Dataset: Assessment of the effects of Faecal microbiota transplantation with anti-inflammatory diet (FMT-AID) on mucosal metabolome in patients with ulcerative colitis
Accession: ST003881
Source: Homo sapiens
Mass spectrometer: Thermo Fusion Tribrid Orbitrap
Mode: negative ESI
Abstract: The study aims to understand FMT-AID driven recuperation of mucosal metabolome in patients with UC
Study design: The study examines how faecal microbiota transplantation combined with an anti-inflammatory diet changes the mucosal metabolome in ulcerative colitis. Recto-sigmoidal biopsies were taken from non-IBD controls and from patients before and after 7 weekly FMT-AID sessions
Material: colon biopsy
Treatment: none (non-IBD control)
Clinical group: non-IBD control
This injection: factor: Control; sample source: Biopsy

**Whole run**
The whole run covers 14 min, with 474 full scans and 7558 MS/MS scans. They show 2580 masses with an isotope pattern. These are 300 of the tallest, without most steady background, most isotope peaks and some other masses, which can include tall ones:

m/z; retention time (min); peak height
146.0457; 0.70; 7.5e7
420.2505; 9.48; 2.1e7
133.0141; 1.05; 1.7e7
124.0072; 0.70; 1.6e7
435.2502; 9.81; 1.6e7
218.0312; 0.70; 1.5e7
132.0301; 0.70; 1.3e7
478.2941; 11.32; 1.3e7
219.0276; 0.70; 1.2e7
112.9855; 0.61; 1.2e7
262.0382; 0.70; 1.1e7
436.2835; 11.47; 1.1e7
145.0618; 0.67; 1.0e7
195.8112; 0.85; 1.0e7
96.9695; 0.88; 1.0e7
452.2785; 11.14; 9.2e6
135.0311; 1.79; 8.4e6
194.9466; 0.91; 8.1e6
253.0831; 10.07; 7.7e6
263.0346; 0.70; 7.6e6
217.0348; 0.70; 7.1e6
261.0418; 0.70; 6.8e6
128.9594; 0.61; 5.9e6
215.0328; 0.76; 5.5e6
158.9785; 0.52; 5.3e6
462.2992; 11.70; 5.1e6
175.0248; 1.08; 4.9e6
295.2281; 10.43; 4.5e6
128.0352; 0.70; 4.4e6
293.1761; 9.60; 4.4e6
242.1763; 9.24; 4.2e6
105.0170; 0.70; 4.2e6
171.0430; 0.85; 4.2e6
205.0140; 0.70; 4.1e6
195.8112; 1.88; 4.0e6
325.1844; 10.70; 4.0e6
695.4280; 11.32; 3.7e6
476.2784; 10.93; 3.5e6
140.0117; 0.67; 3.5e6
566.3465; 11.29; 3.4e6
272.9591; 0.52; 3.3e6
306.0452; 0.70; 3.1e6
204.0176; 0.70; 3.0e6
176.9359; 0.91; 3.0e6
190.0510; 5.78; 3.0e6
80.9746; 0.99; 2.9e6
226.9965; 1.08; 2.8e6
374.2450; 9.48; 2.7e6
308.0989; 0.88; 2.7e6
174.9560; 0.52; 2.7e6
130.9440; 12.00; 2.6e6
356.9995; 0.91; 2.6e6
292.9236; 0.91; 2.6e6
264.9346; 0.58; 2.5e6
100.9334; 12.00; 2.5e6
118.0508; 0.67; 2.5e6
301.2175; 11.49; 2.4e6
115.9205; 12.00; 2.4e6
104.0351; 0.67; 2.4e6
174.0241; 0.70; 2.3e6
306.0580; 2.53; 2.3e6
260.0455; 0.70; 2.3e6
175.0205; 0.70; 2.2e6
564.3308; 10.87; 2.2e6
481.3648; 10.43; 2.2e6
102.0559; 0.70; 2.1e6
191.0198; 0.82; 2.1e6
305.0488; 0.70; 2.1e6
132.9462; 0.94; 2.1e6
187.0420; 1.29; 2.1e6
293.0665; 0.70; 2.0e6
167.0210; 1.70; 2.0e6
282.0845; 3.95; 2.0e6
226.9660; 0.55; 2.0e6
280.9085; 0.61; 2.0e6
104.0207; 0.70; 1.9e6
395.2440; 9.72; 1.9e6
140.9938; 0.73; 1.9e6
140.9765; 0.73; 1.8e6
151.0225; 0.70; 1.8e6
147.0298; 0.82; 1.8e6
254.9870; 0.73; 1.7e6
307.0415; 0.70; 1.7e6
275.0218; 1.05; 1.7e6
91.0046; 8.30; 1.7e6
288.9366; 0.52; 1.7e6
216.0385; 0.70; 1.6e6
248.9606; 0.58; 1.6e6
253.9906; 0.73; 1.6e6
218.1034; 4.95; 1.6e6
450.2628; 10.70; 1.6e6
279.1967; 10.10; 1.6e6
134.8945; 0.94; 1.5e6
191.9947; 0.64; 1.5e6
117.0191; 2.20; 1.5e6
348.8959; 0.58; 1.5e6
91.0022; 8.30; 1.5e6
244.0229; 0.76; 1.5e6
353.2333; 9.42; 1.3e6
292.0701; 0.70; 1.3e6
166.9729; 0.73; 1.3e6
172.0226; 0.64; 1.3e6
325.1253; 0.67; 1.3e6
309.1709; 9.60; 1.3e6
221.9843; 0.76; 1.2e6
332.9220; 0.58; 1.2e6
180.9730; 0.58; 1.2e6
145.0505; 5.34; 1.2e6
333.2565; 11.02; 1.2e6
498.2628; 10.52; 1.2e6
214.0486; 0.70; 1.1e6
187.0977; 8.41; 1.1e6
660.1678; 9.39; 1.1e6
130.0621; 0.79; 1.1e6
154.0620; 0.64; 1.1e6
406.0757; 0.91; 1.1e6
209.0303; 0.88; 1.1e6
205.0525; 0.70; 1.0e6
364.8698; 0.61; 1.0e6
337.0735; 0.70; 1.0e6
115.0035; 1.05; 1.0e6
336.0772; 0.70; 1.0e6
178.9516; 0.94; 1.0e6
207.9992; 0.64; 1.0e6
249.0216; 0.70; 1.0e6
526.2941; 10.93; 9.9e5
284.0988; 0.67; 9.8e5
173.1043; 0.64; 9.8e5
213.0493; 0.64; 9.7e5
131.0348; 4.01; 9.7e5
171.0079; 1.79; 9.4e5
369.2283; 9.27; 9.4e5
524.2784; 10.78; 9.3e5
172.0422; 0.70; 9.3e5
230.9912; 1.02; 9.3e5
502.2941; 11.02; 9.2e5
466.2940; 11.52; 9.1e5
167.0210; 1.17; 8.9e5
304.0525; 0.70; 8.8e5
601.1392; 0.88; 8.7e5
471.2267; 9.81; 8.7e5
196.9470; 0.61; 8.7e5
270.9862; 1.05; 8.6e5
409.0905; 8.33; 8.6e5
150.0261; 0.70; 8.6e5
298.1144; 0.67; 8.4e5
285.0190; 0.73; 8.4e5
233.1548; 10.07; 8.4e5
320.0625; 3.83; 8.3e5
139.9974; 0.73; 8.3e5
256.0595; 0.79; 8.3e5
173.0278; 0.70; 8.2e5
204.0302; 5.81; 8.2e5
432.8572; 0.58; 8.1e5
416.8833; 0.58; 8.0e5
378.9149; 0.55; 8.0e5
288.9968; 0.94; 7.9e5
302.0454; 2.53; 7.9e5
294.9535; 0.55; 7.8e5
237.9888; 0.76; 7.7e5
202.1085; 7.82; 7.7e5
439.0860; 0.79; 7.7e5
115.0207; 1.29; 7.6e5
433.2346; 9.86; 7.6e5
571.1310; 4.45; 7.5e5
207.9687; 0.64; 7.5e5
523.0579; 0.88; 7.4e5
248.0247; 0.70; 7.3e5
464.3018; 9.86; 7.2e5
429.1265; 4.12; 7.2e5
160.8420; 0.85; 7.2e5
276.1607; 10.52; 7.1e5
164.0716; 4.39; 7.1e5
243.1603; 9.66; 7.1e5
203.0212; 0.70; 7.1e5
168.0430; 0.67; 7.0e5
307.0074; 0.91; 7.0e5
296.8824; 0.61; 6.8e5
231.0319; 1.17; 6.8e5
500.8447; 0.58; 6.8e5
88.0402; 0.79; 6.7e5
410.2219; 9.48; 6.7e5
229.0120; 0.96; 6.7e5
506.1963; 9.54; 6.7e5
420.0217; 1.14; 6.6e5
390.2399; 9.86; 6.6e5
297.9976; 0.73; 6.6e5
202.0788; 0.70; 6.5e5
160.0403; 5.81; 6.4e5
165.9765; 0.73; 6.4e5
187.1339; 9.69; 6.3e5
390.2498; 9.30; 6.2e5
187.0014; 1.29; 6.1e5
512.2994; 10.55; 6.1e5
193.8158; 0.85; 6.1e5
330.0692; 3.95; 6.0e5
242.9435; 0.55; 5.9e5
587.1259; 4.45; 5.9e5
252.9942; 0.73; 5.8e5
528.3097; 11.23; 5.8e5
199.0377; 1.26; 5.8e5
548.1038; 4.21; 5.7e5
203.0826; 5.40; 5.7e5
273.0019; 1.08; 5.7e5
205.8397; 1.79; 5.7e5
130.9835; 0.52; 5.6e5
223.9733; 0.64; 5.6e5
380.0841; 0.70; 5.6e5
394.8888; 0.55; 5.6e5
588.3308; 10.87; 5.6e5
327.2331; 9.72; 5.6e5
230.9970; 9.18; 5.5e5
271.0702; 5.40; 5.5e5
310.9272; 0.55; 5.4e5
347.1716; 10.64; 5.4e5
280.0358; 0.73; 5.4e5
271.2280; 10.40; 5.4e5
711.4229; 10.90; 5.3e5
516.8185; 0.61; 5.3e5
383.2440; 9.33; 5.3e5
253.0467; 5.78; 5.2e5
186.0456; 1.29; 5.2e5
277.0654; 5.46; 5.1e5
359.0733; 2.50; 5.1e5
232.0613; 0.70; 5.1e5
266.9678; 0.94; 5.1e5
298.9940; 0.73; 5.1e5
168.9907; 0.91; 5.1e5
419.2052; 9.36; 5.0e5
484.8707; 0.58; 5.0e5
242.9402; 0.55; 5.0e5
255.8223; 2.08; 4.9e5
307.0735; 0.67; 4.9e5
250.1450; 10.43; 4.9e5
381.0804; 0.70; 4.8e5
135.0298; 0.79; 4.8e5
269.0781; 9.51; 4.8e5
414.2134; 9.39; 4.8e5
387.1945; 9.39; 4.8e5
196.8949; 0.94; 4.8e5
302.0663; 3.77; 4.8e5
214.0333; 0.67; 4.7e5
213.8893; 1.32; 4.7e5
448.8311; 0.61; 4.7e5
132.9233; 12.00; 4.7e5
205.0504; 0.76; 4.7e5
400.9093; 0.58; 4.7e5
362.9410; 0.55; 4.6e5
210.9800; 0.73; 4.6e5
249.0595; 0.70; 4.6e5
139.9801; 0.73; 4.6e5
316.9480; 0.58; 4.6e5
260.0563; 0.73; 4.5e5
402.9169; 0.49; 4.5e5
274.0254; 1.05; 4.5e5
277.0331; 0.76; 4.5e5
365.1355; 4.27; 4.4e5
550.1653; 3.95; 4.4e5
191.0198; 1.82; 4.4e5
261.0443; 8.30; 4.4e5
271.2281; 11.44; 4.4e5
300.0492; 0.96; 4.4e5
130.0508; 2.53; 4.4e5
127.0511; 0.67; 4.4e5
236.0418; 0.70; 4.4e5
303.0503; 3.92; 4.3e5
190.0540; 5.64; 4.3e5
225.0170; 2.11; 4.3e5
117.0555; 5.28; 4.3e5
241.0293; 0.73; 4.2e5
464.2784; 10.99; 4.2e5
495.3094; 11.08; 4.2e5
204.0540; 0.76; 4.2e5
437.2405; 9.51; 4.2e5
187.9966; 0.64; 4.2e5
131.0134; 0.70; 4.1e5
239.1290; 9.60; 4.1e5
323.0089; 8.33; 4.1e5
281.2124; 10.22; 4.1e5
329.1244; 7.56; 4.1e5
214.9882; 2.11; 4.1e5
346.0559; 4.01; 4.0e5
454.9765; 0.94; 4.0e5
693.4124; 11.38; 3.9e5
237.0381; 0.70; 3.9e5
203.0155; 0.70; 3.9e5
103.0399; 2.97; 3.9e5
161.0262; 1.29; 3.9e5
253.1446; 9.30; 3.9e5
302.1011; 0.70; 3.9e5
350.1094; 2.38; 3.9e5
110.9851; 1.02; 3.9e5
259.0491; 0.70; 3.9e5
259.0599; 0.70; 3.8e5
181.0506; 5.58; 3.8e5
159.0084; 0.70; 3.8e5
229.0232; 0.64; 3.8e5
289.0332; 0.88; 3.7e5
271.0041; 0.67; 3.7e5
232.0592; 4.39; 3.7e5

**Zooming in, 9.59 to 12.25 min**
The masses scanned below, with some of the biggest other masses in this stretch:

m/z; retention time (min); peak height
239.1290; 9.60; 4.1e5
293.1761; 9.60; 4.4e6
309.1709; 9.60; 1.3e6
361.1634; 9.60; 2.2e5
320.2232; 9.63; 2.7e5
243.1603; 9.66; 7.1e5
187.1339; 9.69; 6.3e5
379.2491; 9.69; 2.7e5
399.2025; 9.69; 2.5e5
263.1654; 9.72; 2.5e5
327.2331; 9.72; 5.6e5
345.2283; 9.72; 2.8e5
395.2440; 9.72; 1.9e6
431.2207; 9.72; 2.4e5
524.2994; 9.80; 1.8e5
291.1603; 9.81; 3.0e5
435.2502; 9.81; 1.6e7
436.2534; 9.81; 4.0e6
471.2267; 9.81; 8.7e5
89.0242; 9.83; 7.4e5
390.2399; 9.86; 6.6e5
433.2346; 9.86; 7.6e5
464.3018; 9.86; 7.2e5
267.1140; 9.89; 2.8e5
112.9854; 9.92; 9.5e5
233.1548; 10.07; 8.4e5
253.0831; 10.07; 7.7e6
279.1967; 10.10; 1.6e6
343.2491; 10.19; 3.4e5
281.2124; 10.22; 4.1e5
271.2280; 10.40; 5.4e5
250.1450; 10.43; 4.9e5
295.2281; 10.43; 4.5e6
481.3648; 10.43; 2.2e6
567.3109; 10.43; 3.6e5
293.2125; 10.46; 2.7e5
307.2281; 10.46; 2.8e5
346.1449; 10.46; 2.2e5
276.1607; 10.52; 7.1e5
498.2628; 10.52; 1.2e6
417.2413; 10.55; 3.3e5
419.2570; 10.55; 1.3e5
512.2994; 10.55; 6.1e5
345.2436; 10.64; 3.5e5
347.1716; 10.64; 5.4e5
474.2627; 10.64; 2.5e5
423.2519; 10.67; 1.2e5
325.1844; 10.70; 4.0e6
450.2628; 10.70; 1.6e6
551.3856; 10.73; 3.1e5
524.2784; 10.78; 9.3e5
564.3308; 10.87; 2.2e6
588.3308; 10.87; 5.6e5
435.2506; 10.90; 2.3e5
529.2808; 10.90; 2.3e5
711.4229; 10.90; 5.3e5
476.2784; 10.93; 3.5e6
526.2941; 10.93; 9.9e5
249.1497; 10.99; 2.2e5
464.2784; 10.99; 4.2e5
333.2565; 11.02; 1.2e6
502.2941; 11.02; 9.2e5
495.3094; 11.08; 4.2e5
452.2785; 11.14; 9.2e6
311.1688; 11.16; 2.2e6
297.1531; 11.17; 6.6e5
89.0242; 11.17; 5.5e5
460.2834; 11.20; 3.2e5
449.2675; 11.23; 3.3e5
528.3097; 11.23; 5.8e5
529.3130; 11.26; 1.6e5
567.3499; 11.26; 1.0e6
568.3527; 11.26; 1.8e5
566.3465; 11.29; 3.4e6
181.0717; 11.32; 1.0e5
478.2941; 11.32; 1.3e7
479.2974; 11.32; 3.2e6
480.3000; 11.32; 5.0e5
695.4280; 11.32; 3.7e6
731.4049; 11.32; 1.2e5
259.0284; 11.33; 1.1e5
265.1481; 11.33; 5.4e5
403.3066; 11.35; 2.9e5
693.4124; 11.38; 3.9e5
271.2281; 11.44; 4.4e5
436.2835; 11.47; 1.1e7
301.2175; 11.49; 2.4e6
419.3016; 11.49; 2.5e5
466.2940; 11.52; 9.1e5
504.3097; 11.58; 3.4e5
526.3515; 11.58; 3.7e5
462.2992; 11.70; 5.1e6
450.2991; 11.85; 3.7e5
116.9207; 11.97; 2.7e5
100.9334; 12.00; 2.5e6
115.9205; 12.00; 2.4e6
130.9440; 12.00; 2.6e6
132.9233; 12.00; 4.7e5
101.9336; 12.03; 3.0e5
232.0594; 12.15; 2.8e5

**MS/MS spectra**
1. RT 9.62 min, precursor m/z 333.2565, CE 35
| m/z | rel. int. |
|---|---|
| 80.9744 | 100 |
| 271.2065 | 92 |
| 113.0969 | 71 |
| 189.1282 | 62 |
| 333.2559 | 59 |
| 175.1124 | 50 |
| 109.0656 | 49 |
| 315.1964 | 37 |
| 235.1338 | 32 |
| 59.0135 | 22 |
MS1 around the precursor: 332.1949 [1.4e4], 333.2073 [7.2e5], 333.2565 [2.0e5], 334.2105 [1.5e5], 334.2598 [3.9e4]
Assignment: Best ion formula, uncertain: C18H38O3P-. The spectrum may be mixed.

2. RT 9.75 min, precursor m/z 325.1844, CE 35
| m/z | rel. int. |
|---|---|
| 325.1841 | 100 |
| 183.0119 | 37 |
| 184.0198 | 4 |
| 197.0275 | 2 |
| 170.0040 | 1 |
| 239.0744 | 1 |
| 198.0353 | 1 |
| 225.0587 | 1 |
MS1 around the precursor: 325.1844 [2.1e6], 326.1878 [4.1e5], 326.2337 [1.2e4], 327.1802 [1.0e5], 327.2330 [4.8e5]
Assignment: Tentatively 4-dodecan-6-ylbenzenesulfonic acid, CCCCCCC(CCCCC)c1ccc(S(=O)(=O)O)cc1 or a related isomer (C18H30O3S, [M-H]-). Confidence 0.52. Class: Benzene and substituted derivatives.
Peaks:
m/z 325.1841 C18H29O3S- precursor
m/z 197.0275 C9H9O3S-
m/z 184.0198 C8H8O3S-•
m/z 183.0119 C8H7O3S-

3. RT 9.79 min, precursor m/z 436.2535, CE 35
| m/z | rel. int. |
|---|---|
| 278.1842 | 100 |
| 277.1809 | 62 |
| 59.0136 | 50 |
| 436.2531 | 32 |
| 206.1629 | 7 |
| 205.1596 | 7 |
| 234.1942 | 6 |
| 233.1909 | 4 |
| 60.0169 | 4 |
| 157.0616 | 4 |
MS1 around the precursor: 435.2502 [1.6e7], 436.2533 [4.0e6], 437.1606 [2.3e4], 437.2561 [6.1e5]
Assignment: Likely formula C23H36N2O6 ([M-H]-, ion C23H35N2O6-). Confidence 0.90. Class: Carboxylic acids and derivatives. What was isolated is the M+1 isotope of that ion.

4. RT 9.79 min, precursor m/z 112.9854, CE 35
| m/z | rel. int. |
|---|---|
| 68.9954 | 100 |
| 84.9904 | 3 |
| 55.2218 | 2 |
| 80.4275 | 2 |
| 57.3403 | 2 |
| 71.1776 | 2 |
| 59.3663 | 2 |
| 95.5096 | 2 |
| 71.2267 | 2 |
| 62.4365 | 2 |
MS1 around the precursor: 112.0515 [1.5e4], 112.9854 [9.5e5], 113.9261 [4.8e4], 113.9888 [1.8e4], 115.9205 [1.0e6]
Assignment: Best ion formula, uncertain: C2F3O2-. Confidence 0.54. Class: Carboxylic acids and derivatives.
Peaks:
m/z 68.9954 CF3- (loss of CO2)
Structure candidates for C2HF3O2 [M-H]-, most likely first:
Trifluoroacetic acid, O=C(O)C(F)(F)F: 0.49
not listed: 0.51

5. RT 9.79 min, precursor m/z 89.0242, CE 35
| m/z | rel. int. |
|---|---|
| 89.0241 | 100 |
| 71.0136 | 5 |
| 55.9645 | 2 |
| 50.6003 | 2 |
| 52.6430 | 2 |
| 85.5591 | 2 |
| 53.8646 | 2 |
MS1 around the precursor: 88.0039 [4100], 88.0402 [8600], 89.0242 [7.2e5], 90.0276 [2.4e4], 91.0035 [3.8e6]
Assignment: Ion formula C3H5O3-; adduct and structure open. This scan alone may not settle the call.

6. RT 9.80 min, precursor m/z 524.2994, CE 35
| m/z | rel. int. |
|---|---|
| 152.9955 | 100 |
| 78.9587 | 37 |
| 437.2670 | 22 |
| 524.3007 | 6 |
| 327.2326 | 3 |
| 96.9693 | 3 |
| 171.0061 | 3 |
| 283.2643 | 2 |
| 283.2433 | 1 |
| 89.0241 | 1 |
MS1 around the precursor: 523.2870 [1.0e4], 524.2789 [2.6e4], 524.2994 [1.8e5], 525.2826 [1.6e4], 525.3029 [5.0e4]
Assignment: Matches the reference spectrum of LPS 18:0: C24H48NO9P, ion [M-H]-. (lysophosphatidylserine).
Peaks:
m/z 524.3007 C24H47NO9P- precursor
m/z 437.2670 C21H42O7P- (loss of C3H5NO2)
m/z 283.2643 C18H35O2-
m/z 171.0061 C3H8O6P-
m/z 152.9955 C3H6O5P-
m/z 78.9587 O3P-

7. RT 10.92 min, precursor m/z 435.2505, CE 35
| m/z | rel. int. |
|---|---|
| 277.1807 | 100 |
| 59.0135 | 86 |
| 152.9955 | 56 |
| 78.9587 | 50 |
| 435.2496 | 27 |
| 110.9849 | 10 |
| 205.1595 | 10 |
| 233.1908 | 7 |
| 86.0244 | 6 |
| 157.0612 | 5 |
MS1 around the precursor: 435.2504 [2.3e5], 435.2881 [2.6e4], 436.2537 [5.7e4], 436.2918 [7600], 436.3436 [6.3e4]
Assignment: Likely formula C23H36N2O6 ([M-H]-, ion C23H35N2O6-). Confidence 0.90. Class: Carboxylic acids and derivatives. This scan alone may not settle the call.
Peaks:
m/z 435.2496 C23H35N2O6- precursor
m/z 277.1807 C17H25O3-
m/z 233.1908 C16H25O-
m/z 205.1595 C14H21O-
m/z 157.0612 C6H9N2O3-
m/z 86.0244 C3H4NO2-
m/z 59.0135 C2H3O2-
Structure candidates for C23H36N2O6 [M-H]-, most likely first:
CC(C)(C)c1cc(CCC(=O)OCCNC(=O)C(=O)NCCO)cc(C(C)(C)C)c1O (in silico): 0.17
not listed: 0.83

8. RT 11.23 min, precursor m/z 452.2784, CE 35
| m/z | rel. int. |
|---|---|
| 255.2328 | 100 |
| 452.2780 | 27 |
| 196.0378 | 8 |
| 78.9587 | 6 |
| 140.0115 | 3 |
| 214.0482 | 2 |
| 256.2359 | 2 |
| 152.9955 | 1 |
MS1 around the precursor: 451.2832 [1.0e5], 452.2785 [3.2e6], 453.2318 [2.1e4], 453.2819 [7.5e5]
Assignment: Fragments are those of a lysophosphatidylethanolamine. Mass fits LPE 16:0, C21H44NO7P, as [M-H]-. Branching and the place of the chain on the backbone are not determined.
Peaks:
m/z 452.2780 C21H43NO7P- precursor
m/z 255.2328 C16H31O2-
m/z 196.0378 C5H11NO5P-
m/z 78.9587 O3P-

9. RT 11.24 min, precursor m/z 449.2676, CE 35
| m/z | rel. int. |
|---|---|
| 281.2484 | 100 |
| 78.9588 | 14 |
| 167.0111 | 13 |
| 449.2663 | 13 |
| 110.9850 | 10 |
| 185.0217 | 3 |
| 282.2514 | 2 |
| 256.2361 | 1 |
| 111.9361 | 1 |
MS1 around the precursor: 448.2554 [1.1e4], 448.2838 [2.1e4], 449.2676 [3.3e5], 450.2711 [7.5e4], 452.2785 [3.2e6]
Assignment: Ion formula C22H42O7P-; adduct and structure open. Confidence 0.99. Class: Glycerophospholipids.
Peaks:
m/z 449.2663 C22H42O7P- precursor
m/z 281.2484 C18H33O2-
m/z 167.0111 C4H8O5P-
m/z 110.9850 CH4O4P-
m/z 78.9588 O3P-

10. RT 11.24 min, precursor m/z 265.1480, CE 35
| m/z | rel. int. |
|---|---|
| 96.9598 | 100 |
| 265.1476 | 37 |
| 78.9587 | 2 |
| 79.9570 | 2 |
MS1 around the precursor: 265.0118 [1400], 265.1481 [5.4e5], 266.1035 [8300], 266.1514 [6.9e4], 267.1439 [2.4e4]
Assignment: Dodecyl sulfate, CCCCCCCCCCCCOS(=O)(=O)O or a close isomer (C12H26O4S, [M-H]-). Confidence 0.91. Class: Organic sulfuric acids and derivatives.
Peaks:
m/z 265.1476 C12H25O4S- precursor
m/z 96.9598 HO4S-

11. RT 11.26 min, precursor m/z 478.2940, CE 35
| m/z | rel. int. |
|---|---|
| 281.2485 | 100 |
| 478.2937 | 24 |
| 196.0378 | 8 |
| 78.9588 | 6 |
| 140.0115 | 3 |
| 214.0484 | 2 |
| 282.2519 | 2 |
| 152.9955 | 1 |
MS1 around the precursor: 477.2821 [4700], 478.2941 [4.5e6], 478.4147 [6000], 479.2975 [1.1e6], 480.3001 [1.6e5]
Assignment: [M-H]- of LPE 18:1, C23H46NO7P (rule-based lipid annotation). The chain is known only by its carbons and double bonds.
Peaks:
m/z 478.2937 C23H45NO7P- precursor
m/z 281.2485 C18H33O2-
m/z 196.0378 C5H11NO5P-
m/z 78.9588 O3P-

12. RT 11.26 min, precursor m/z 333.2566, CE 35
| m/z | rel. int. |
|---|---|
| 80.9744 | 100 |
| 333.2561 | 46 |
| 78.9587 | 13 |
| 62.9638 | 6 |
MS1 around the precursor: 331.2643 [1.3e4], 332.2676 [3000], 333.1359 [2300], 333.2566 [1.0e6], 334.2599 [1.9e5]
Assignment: Likely formula C18H39O3P ([M-H]-, ion C18H38O3P-). Confidence 0.95.
Peaks:
m/z 333.2561 C18H38O3P- precursor
m/z 80.9744 H2O3P-
m/z 78.9587 O3P-
Structure candidates for C18H39O3P [M-H]-, most likely first:
CCCCCCCCCCCCCCCCCCO[PH](=O)O: 0.29
octadecan-3-yl dihydrogen phosphite, CCCCCCCCCCCCCCCC(CC)OP(O)O: 0.03
CC(C)CCCCCCCCCCCCCCCOP(O)O (in silico): 0.03
not listed: 0.65

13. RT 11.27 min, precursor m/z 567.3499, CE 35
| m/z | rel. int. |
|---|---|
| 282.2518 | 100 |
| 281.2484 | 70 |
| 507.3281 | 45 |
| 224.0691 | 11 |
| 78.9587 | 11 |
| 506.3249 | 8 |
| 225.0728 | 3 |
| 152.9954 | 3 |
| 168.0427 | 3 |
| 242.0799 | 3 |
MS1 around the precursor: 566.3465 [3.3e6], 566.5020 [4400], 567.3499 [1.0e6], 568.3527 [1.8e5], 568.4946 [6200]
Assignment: Ion formula C27H53NO9P-; adduct and structure open. What was isolated is the M+1 isotope of that ion.

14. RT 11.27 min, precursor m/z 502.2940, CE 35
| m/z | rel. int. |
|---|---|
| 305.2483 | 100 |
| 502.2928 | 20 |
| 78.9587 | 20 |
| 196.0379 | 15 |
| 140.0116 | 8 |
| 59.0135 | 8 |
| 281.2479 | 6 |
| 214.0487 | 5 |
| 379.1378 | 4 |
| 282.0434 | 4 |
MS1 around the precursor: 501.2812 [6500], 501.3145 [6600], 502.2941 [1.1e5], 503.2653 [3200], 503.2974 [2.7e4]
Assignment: [M-H]- of LPE 20:3, C25H46NO7P (rule-based lipid annotation).
Peaks:
m/z 502.2928 C25H45NO7P- precursor
m/z 305.2483 C20H33O2-
m/z 281.2479 C18H33O2-
m/z 214.0487 C5H13NO6P-
m/z 196.0379 C5H11NO5P-
m/z 140.0116 C2H7NO4P-
m/z 78.9587 O3P-
m/z 59.0135 C2H3O2-

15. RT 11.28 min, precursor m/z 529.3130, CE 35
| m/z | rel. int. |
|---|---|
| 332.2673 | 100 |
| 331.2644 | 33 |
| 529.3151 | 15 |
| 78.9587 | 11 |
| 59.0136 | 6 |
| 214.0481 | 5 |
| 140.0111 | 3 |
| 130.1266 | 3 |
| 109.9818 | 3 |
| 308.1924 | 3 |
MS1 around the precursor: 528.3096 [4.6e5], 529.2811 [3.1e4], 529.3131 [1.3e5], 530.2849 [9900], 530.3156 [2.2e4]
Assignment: Best ion formula, uncertain: C27H47NO7P-. What was isolated is the M+1 isotope of that ion.

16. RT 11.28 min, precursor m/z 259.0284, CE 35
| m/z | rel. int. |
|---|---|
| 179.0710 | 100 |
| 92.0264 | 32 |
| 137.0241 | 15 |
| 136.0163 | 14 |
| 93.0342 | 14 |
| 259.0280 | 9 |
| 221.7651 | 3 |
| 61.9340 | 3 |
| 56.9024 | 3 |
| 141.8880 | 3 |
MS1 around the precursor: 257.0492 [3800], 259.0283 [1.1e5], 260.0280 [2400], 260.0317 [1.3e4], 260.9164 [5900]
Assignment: Likely propyl 4-hydroxybenzoate sulfate, CCCOC(=O)c1ccc(OS(=O)(=O)O)cc1 (C10H12O6S, [M-H]-). Confidence 0.76. Class: Benzene and substituted derivatives.
Peaks:
m/z 259.0280 C10H11O6S- precursor
m/z 179.0710 C10H11O3- (loss of SO3)
m/z 137.0241 C7H5O3-
m/z 136.0163 C7H4O3-•
m/z 93.0342 C6H5O-
m/z 92.0264 C6H4O-•
Structure candidates for C10H12O6S [M-H]-, most likely first:
propyl 4-hydroxybenzoate sulfate, CCCOC(=O)c1ccc(OS(=O)(=O)O)cc1: 0.76
not listed: 0.24

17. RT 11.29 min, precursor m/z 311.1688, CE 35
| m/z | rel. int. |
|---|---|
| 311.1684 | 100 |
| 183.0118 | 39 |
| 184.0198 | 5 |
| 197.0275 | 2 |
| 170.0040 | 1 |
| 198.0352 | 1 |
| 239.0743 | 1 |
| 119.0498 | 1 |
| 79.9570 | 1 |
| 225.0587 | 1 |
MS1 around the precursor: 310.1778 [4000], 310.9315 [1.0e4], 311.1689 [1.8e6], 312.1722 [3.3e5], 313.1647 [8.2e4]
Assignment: Ion formula C17H27O3S-; adduct and structure open. Confidence 1.00. Class: Benzene and substituted derivatives.
Peaks:
m/z 311.1684 C17H27O3S- precursor
m/z 197.0275 C9H9O3S-
m/z 184.0198 C8H8O3S-•
m/z 183.0118 C8H7O3S-

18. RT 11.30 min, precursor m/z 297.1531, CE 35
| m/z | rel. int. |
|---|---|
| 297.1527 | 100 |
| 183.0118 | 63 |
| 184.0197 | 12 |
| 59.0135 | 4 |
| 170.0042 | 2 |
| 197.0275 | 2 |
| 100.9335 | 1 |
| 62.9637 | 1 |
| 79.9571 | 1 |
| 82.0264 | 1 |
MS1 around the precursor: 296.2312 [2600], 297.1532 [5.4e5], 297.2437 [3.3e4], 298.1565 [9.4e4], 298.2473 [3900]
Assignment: Likely formula C16H26O3S ([M-H]-, ion C16H25O3S-). Confidence 0.99. Class: Benzene and substituted derivatives.
Peaks:
m/z 297.1527 C16H25O3S- precursor
m/z 184.0197 C8H8O3S-•
m/z 183.0118 C8H7O3S-
m/z 59.0135 C2H3O2-
Structure candidates for C16H26O3S [M-H]-, most likely first:
4-decan-3-ylbenzenesulfonic acid, CCCCCCCC(CC)c1ccc(S(=O)(=O)O)cc1: 0.19
4-decan-2-ylbenzenesulfonic acid, CCCCCCCCC(C)c1ccc(S(=O)(=O)O)cc1: 0.07
4-decylbenzenesulfonic acid, CCCCCCCCCCc1ccc(S(=O)(=O)O)cc1: 0.05
4-decan-5-ylbenzenesulfonic acid, CCCCCC(CCCC)c1ccc(S(=O)(=O)O)cc1: 0.04
C10-LAS, CCCCCCC(CCC)c1ccc(S(=O)(=O)O)cc1: 0.04
not listed: 0.61

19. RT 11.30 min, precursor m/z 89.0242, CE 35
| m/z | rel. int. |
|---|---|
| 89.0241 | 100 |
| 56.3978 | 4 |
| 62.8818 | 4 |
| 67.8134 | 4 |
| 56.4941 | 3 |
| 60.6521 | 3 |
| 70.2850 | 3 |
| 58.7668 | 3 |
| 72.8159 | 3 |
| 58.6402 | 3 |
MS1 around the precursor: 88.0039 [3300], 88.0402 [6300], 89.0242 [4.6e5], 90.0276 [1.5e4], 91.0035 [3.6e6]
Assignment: Ion formula C3H5O3-; adduct and structure open. This scan alone may not settle the call.

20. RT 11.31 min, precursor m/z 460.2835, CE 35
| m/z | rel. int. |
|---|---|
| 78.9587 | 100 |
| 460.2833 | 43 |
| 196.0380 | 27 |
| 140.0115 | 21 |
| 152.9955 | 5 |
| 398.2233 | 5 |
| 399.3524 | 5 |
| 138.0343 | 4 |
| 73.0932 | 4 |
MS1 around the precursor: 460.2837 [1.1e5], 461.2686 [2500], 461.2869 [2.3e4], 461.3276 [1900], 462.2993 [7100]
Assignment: Best ion formula, uncertain: C23H43NO6P-. Confidence 0.66.
Peaks:
m/z 460.2833 C23H43NO6P- precursor
m/z 196.0380 C5H11NO5P-
m/z 152.9955 C3H6O5P-
m/z 140.0115 C2H7NO4P-
m/z 78.9587 O3P-

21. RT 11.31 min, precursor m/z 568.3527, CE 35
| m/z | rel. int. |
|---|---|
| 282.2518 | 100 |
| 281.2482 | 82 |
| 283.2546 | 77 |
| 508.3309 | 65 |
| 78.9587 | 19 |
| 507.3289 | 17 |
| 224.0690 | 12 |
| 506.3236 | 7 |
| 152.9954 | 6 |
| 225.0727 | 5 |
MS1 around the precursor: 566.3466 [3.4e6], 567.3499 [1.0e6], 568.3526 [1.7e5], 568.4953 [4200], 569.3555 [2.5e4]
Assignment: Best ion formula, uncertain: C27H53NO9P-. What was isolated is the M+2 isotope of that ion. Confidence 0.53.

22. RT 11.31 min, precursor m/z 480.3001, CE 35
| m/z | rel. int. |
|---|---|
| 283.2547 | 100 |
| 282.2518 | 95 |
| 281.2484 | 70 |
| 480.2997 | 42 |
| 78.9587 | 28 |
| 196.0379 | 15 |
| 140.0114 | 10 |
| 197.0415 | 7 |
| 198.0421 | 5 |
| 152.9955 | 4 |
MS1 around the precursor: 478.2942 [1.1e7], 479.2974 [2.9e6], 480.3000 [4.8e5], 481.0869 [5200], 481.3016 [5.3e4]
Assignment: A weak lead: LPE 18:1, C23H46NO7P, [M-H]-. What was isolated is the M+2 isotope of that ion. Confidence 0.61.

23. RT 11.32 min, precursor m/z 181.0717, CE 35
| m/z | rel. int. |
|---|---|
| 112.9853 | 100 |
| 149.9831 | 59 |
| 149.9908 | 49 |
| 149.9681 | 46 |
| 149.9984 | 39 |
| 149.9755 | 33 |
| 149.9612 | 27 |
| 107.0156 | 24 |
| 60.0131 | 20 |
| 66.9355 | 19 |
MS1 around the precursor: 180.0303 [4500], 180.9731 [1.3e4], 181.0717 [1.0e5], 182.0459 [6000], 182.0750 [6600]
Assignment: Best ion formula, uncertain: C6H13O6-. Some main peaks are unassigned, so the spectrum may be mixed.

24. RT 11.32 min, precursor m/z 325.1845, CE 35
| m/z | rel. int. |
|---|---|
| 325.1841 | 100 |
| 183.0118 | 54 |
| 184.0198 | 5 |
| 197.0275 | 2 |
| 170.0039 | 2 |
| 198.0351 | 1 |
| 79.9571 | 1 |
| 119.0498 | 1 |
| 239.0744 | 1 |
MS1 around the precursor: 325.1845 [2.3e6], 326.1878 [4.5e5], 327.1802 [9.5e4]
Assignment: Ion formula C18H29O3S-; adduct and structure open. Confidence 1.00. Class: Benzene and substituted derivatives.
Peaks:
m/z 325.1841 C18H29O3S- precursor
m/z 197.0275 C9H9O3S-
m/z 184.0198 C8H8O3S-•
m/z 183.0118 C8H7O3S-

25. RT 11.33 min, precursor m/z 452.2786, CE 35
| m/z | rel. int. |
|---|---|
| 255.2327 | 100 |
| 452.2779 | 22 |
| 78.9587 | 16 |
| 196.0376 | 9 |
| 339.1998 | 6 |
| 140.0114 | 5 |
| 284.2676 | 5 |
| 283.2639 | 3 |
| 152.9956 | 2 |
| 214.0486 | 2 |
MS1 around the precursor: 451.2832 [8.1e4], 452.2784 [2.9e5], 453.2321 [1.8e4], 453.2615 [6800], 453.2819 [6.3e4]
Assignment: lysophosphatidylethanolamine; LPE 16:0; C21H44NO7P; [M-H]-. Branching and the place of the chain on the backbone are not determined.
Peaks:
m/z 452.2779 C21H43NO7P- precursor
m/z 255.2327 C16H31O2-
m/z 196.0376 C5H11NO5P-
m/z 140.0114 C2H7NO4P-
m/z 78.9587 O3P-

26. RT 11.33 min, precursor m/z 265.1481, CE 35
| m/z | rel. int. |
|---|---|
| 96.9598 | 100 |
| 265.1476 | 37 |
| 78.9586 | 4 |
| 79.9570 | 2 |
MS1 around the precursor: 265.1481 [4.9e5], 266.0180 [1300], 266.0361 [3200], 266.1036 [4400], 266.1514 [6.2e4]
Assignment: Dodecyl sulfate, CCCCCCCCCCCCOS(=O)(=O)O or a close isomer (C12H26O4S, [M-H]-). Confidence 0.91. Class: Organic sulfuric acids and derivatives.
Peaks:
m/z 265.1476 C12H25O4S- precursor
m/z 96.9598 HO4S-

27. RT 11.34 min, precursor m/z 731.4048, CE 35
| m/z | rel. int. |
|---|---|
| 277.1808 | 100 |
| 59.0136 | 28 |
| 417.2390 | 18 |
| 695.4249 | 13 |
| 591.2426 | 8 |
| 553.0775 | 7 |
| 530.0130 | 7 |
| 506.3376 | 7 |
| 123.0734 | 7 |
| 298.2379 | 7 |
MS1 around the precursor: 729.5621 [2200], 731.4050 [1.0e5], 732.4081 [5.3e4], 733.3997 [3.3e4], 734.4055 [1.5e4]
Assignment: Tentatively Antioxidant 697, CC(C)(C)c1cc(CCC(=O)OCCNC(=O)C(=O)NCCOC(=O)CCc2cc(C(C)(C)C)c(O)c(C(C)(C)C)c2)cc(C(C)(C)C)c1O (C40H60N2O8, [M+Cl]-). This scan alone may not settle the call. Confidence 0.63.
Peaks:
m/z 695.4249 C40H59N2O8- (loss of HCl)
m/z 417.2390 C23H33N2O5-
m/z 298.2379 C17H32NO3-
m/z 277.1808 C17H25O3-
m/z 59.0136 C2H3O2-
Structure candidates for C40H60N2O8 [M+Cl]-, most likely first:
Antioxidant 697, CC(C)(C)c1cc(CCC(=O)OCCNC(=O)C(=O)NCCOC(=O)CCc2cc(C(C)(C)C)c(O)c(C(C)(C)C)c2)cc(C(C)(C)C)c1O: 0.63
not listed: 0.37

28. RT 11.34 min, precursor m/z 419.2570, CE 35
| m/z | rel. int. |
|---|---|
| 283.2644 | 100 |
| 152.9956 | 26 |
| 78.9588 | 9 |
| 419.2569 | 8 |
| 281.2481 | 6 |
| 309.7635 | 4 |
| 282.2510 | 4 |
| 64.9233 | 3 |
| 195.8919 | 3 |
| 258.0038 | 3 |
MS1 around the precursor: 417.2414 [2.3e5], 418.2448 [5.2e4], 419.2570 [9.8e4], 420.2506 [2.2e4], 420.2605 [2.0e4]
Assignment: Tentatively CPA(18:0/0:0), CCCCCCCCCCCCCCCCCC(=O)OCC1COP(=O)(O)O1 or a related isomer (C21H41O6P, [M-H]-). Confidence 0.57. Class: Glycerophospholipids.
Peaks:
m/z 419.2569 C21H40O6P- precursor
m/z 283.2644 C18H35O2-
m/z 281.2481 C18H33O2-
m/z 152.9956 C3H6O5P-
m/z 78.9588 O3P-

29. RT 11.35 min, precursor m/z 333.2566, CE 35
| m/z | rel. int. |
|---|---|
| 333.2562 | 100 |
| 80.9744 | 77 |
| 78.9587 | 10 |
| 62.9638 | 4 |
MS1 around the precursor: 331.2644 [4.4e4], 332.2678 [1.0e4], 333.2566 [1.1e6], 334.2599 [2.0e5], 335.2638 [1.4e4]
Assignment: Likely formula C18H39O3P ([M-H]-, ion C18H38O3P-). Confidence 0.95.
Peaks:
m/z 333.2562 C18H38O3P- precursor
m/z 80.9744 H2O3P-
m/z 78.9587 O3P-
Structure candidates for C18H39O3P [M-H]-, most likely first:
CCCCCCCCCCCCCCCCCCO[PH](=O)O: 0.29
octadecan-3-yl dihydrogen phosphite, CCCCCCCCCCCCCCCC(CC)OP(O)O: 0.03
CC(C)CCCCCCCCCCCCCCCOP(O)O (in silico): 0.03
not listed: 0.65

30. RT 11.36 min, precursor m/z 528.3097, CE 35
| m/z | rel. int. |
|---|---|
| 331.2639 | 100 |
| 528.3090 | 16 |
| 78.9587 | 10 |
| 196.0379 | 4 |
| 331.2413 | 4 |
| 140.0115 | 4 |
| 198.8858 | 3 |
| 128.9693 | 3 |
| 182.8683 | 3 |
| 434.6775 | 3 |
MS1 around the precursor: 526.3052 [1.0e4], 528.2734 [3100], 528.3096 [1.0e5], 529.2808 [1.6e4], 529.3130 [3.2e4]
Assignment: LPE 22:4, C27H48NO7P, [M-H]-; lysophosphatidylethanolamine by its class-specific fragments. Double-bond position and branching are not determined.
Peaks:
m/z 528.3090 C27H47NO7P- precursor
m/z 331.2639 C22H35O2-
m/z 196.0379 C5H11NO5P-
m/z 140.0115 C2H7NO4P-
m/z 78.9587 O3P-

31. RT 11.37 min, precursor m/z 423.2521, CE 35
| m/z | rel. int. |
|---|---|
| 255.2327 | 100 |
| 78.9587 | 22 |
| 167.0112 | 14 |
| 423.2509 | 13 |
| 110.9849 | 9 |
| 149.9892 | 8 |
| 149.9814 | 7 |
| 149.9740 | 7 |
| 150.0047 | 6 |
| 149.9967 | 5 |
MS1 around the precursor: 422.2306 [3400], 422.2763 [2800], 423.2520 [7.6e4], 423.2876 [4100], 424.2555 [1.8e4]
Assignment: Formula candidates: C20H40O7P- 0.83. Under C20H40O7P-: assigned product ions: 255.2327 C16H31O2-, 167.0112 C4H8O5P-, 110.9849 CH4O4P-, 78.9587 O3P-. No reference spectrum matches.

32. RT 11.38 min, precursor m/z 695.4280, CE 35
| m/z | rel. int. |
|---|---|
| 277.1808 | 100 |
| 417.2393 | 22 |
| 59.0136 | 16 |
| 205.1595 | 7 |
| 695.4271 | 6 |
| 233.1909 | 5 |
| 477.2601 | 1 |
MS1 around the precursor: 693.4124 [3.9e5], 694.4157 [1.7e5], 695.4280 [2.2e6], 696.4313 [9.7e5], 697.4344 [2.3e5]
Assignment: Elutes with scan 27, and the two masses fit one molecule, C40H60N2O8, as [M+Cl]- there and [M-H]- here. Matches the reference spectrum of Antioxidant 697. Formula C40H60N2O8, ion [M-H]-, structure CC(C)(C)c1cc(CCC(=O)OCCNC(=O)C(=O)NCCOC(=O)CCc2cc(C(C)(C)C)c(O)c(C(C)(C)C)c2)cc(C(C)(C)C)c1O. Regioisomers cannot be ruled out by MS2.
Peaks:
m/z 695.4271 C40H59N2O8- precursor
m/z 477.2601 C25H37N2O7-
m/z 417.2393 C23H33N2O5-
m/z 277.1808 C17H25O3-
m/z 233.1909 C16H25O-
m/z 205.1595 C14H21O-
m/z 59.0136 C2H3O2- acetate or sugar cross-ring ion

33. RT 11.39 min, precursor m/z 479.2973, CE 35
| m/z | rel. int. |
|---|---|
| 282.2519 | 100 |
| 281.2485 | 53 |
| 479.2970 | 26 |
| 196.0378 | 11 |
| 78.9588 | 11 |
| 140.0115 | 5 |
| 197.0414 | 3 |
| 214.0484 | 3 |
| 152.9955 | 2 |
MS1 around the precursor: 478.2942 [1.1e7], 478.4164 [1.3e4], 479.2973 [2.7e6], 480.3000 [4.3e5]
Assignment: Ion formula C23H45NO7P-; adduct and structure open. What was isolated is the M+1 isotope of that ion.

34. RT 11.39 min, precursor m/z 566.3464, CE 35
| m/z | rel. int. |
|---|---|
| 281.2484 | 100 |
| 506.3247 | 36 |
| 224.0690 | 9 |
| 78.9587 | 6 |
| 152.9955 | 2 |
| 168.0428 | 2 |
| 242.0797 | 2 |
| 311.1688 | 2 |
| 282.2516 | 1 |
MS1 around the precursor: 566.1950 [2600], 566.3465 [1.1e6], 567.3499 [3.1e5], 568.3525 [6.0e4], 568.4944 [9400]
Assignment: Lipid: LPC 18:1 (C26H52NO7P, [M+HCOO]-).
Peaks:
m/z 506.3247 C25H49NO7P- (loss of C2H4O2)
m/z 281.2484 C18H33O2-
m/z 224.0690 C7H15NO5P-
m/z 78.9587 O3P-

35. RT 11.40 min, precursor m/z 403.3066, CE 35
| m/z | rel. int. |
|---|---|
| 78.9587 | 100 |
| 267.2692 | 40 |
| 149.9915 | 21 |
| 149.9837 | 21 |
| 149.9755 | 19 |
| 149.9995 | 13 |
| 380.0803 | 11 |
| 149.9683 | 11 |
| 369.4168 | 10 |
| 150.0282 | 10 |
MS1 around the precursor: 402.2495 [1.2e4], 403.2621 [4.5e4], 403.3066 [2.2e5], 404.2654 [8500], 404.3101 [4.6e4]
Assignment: Ion formula C22H43O6-; adduct and structure open. This scan alone may not settle the call. Some main peaks are unassigned, so the spectrum may be mixed.

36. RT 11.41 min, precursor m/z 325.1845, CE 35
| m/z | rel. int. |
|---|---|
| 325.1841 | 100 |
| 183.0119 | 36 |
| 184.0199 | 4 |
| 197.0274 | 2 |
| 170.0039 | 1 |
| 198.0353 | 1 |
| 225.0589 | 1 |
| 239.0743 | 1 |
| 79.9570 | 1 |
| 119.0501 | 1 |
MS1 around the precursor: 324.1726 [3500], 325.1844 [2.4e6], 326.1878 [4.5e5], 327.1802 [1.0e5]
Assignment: Ion formula C18H29O3S-; adduct and structure open. Confidence 1.00. Class: Benzene and substituted derivatives.
Peaks:
m/z 325.1841 C18H29O3S- precursor
m/z 197.0274 C9H9O3S-
m/z 183.0119 C8H7O3S-

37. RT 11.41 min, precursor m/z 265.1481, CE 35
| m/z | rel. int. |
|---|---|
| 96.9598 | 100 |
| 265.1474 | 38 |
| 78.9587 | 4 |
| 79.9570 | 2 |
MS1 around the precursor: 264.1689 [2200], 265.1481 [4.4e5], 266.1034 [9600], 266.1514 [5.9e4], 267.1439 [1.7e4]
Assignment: Dodecyl sulfate, CCCCCCCCCCCCOS(=O)(=O)O or a close isomer (C12H26O4S, [M-H]-). Confidence 0.91. Class: Organic sulfuric acids and derivatives.
Peaks:
m/z 265.1474 C12H25O4S- precursor
m/z 96.9598 HO4S-

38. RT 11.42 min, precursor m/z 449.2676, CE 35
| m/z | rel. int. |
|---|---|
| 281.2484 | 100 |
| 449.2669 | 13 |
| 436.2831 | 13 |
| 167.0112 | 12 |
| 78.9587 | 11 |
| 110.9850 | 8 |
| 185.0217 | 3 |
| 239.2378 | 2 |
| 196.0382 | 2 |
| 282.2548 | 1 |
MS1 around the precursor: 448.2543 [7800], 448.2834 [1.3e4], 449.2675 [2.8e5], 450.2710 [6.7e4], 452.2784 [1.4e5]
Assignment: Ion formula C22H42O7P-; adduct and structure open. Confidence 0.99. Class: Glycerophospholipids.
Peaks:
m/z 449.2669 C22H42O7P- precursor
m/z 281.2484 C18H33O2-
m/z 167.0112 C4H8O5P-
m/z 110.9850 CH4O4P-
m/z 78.9587 O3P-

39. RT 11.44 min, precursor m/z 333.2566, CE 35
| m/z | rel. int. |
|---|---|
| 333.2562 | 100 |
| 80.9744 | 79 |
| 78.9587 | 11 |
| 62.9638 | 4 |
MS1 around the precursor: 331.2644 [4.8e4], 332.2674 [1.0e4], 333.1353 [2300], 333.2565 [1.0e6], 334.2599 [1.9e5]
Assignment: Likely formula C18H39O3P ([M-H]-, ion C18H38O3P-). Confidence 0.95.
Peaks:
m/z 333.2562 C18H38O3P- precursor
m/z 80.9744 H2O3P-
m/z 78.9587 O3P-
Structure candidates for C18H39O3P [M-H]-, most likely first:
CCCCCCCCCCCCCCCCCCO[PH](=O)O: 0.29
octadecan-3-yl dihydrogen phosphite, CCCCCCCCCCCCCCCC(CC)OP(O)O: 0.03
CC(C)CCCCCCCCCCCCCCCOP(O)O (in silico): 0.03
not listed: 0.65

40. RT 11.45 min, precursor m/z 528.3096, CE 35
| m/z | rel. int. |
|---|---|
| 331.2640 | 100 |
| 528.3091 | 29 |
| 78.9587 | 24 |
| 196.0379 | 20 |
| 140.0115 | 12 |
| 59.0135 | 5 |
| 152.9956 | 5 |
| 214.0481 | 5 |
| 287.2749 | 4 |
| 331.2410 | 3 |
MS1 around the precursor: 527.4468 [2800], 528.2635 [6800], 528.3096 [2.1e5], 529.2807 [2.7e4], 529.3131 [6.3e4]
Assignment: lysophosphatidylethanolamine; LPE 22:4; C27H48NO7P; [M-H]-.
Peaks:
m/z 528.3091 C27H47NO7P- precursor
m/z 331.2640 C22H35O2-
m/z 214.0481 C5H13NO6P-
m/z 196.0379 C5H11NO5P-
m/z 152.9956 C3H6O5P-
m/z 140.0115 C2H7NO4P-
m/z 78.9587 O3P-
m/z 59.0135 C2H3O2-

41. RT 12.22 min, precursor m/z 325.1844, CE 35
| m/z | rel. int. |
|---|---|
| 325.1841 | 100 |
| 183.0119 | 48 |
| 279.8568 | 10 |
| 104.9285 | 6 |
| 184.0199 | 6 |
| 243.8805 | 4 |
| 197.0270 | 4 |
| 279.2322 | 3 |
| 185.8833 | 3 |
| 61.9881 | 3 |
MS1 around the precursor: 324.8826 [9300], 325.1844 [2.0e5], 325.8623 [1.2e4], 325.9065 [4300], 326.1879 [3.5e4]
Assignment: Likely formula C18H30O3S ([M-H]-, ion C18H29O3S-). Confidence 0.95. Class: Benzene and substituted derivatives.
Peaks:
m/z 325.1841 C18H29O3S- precursor
m/z 197.0270 C9H9O3S-
m/z 184.0199 C8H8O3S-•
m/z 183.0119 C8H7O3S-
Structure candidates for C18H30O3S [M-H]-, most likely first:
4-dodecan-2-ylbenzenesulfonic acid, CCCCCCCCCCC(C)c1ccc(S(=O)(=O)O)cc1: 0.22
4-dodecan-3-ylbenzenesulfonic acid, CCCCCCCCCC(CC)c1ccc(S(=O)(=O)O)cc1: 0.10
Dodecylbenzenesulfonic acid, CCCCCCCCCCCCc1ccc(S(=O)(=O)O)cc1: 0.03
not listed: 0.65

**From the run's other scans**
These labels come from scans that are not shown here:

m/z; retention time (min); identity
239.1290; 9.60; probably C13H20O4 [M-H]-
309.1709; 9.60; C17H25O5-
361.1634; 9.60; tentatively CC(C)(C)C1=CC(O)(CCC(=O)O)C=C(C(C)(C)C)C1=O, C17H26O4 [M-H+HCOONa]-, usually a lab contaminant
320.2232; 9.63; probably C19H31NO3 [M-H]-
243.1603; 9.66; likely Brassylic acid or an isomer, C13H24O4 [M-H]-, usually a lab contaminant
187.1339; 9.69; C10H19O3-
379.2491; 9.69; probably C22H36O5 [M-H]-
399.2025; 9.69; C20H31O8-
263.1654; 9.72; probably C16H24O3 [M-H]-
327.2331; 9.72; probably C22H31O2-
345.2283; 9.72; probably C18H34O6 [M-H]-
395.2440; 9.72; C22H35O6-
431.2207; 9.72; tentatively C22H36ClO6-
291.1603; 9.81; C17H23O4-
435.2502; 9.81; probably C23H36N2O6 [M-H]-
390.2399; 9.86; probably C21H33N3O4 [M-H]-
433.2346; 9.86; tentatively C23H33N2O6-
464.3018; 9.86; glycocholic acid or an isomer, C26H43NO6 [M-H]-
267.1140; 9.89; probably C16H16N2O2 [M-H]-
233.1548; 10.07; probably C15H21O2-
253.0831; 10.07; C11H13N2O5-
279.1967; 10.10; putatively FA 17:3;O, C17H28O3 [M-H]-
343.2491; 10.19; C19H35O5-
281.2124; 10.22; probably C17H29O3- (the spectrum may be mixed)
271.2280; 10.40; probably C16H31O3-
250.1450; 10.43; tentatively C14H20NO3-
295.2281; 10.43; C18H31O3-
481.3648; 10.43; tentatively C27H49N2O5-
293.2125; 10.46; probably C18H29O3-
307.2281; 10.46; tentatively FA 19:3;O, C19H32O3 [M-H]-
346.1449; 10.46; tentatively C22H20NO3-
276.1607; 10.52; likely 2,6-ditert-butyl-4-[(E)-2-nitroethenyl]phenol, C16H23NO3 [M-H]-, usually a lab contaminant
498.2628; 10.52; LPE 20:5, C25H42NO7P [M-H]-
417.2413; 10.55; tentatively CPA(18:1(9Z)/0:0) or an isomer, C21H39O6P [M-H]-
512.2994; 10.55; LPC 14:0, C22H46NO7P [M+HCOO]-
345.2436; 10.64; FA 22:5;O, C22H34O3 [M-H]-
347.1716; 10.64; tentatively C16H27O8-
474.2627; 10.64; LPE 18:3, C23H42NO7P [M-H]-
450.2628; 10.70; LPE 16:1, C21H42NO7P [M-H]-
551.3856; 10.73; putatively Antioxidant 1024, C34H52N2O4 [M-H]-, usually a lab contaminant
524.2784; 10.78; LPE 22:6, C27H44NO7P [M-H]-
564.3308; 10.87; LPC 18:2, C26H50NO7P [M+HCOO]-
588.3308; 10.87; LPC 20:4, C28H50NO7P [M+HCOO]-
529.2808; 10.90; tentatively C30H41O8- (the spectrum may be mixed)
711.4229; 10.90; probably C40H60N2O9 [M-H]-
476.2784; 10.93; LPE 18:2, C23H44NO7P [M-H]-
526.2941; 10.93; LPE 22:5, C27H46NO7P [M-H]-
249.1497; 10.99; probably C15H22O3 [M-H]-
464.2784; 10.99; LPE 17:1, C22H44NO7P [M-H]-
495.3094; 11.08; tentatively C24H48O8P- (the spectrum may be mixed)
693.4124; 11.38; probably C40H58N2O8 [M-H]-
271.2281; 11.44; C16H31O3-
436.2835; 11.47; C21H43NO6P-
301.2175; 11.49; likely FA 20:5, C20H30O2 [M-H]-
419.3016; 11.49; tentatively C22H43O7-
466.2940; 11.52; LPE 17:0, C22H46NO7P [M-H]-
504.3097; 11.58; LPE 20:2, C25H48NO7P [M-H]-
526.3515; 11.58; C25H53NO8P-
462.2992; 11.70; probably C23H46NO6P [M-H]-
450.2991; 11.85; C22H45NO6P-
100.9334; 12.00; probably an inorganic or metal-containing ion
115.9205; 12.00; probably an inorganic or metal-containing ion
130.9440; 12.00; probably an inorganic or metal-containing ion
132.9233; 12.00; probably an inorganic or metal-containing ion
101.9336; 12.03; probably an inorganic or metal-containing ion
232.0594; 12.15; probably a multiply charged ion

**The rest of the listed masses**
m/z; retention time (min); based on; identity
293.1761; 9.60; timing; probably [M-H]- of the molecule that gives 361.1634 (tentatively CC(C)(C)C1=CC(O)(CCC(=O)O)C=C(C(C)(C)C)C1=O), usually a lab contaminant
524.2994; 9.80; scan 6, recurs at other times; putatively LPS 18:0, C24H48NO9P [M-H]- (perhaps background, or a peak's tail)
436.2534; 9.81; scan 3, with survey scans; probably an isotope peak of 435.2502
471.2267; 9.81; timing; probably [M+Cl]- of the molecule that gives 435.2502 (C23H36N2O6)
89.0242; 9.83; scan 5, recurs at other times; probably C3H5O3- (perhaps background, or a peak's tail)
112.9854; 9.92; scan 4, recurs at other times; tentatively C2F3O2- (perhaps background, or a peak's tail)
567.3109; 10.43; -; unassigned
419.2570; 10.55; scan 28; tentatively CPA(18:0/0:0) or an isomer, C21H41O6P [M-H]-
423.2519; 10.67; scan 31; unassigned
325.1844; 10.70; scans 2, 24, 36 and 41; tentatively 4-dodecan-6-ylbenzenesulfonic acid or an isomer, C18H30O3S [M-H]-, usually a lab contaminant
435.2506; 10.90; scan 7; probably C23H36N2O6 [M-H]-
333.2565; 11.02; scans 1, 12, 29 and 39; probably C18H39O3P [M-H]-
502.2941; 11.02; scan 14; LPE 20:3, C25H46NO7P [M-H]-
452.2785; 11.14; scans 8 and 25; LPE 16:0, C21H44NO7P [M-H]-
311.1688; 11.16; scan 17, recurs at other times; C17H27O3S- (perhaps background, or a peak's tail)
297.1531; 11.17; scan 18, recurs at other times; probably C16H26O3S [M-H]- (perhaps background, or a peak's tail)
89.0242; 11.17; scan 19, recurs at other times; probably C3H5O3- (perhaps background, or a peak's tail)
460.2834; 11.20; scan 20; tentatively C23H43NO6P-
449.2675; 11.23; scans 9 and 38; C22H42O7P-
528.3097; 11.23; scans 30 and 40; LPE 22:4, C27H48NO7P [M-H]-
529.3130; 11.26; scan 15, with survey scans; probably an isotope peak of 528.3097
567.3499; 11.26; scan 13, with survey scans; probably an isotope peak of 566.3465
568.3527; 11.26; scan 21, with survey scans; probably an isotope peak of 566.3465
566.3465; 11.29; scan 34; LPC 18:1, C26H52NO7P [M+HCOO]-
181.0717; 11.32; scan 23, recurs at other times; tentatively C6H13O6- (the spectrum may be mixed) (perhaps background, or a peak's tail)
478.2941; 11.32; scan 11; LPE 18:1, C23H46NO7P [M-H]-
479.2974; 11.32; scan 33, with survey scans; probably an isotope peak of 478.2941
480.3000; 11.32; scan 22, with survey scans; probably an isotope peak of 478.2941
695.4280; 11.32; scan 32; putatively Antioxidant 697, C40H60N2O8 [M-H]-, usually a lab contaminant
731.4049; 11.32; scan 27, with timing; probably [M+Cl]- of the molecule that gives 695.4280 (putatively Antioxidant 697), usually a lab contaminant
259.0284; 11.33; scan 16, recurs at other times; likely propyl 4-hydroxybenzoate sulfate, C10H12O6S [M-H]- (perhaps background, or a peak's tail)
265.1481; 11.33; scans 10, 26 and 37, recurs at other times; Dodecyl sulfate or an isomer, C12H26O4S [M-H]-, usually a lab contaminant (perhaps background, or a peak's tail)
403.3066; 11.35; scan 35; probably C22H43O6- (the spectrum may be mixed)
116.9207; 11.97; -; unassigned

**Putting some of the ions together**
- At 9.60 min, 2 masses probably come from one molecule, tentatively CC(C)(C)C1=CC(O)(CCC(=O)O)C=C(C(C)(C)C)C1=O (C17H26O4), usually a lab contaminant: 361.1634 [M-H+HCOONa]- and 293.1761 [M-H]-.
- At 9.81 min, 2 masses probably come from one molecule, C23H36N2O6: 435.2502 [M-H]- and 471.2267 [M+Cl]-.
- At 11.32 min, 2 masses probably come from one molecule, putatively Antioxidant 697 (C40H60N2O8), usually a lab contaminant: 695.4280 [M-H]- and 731.4049 [M+Cl]-.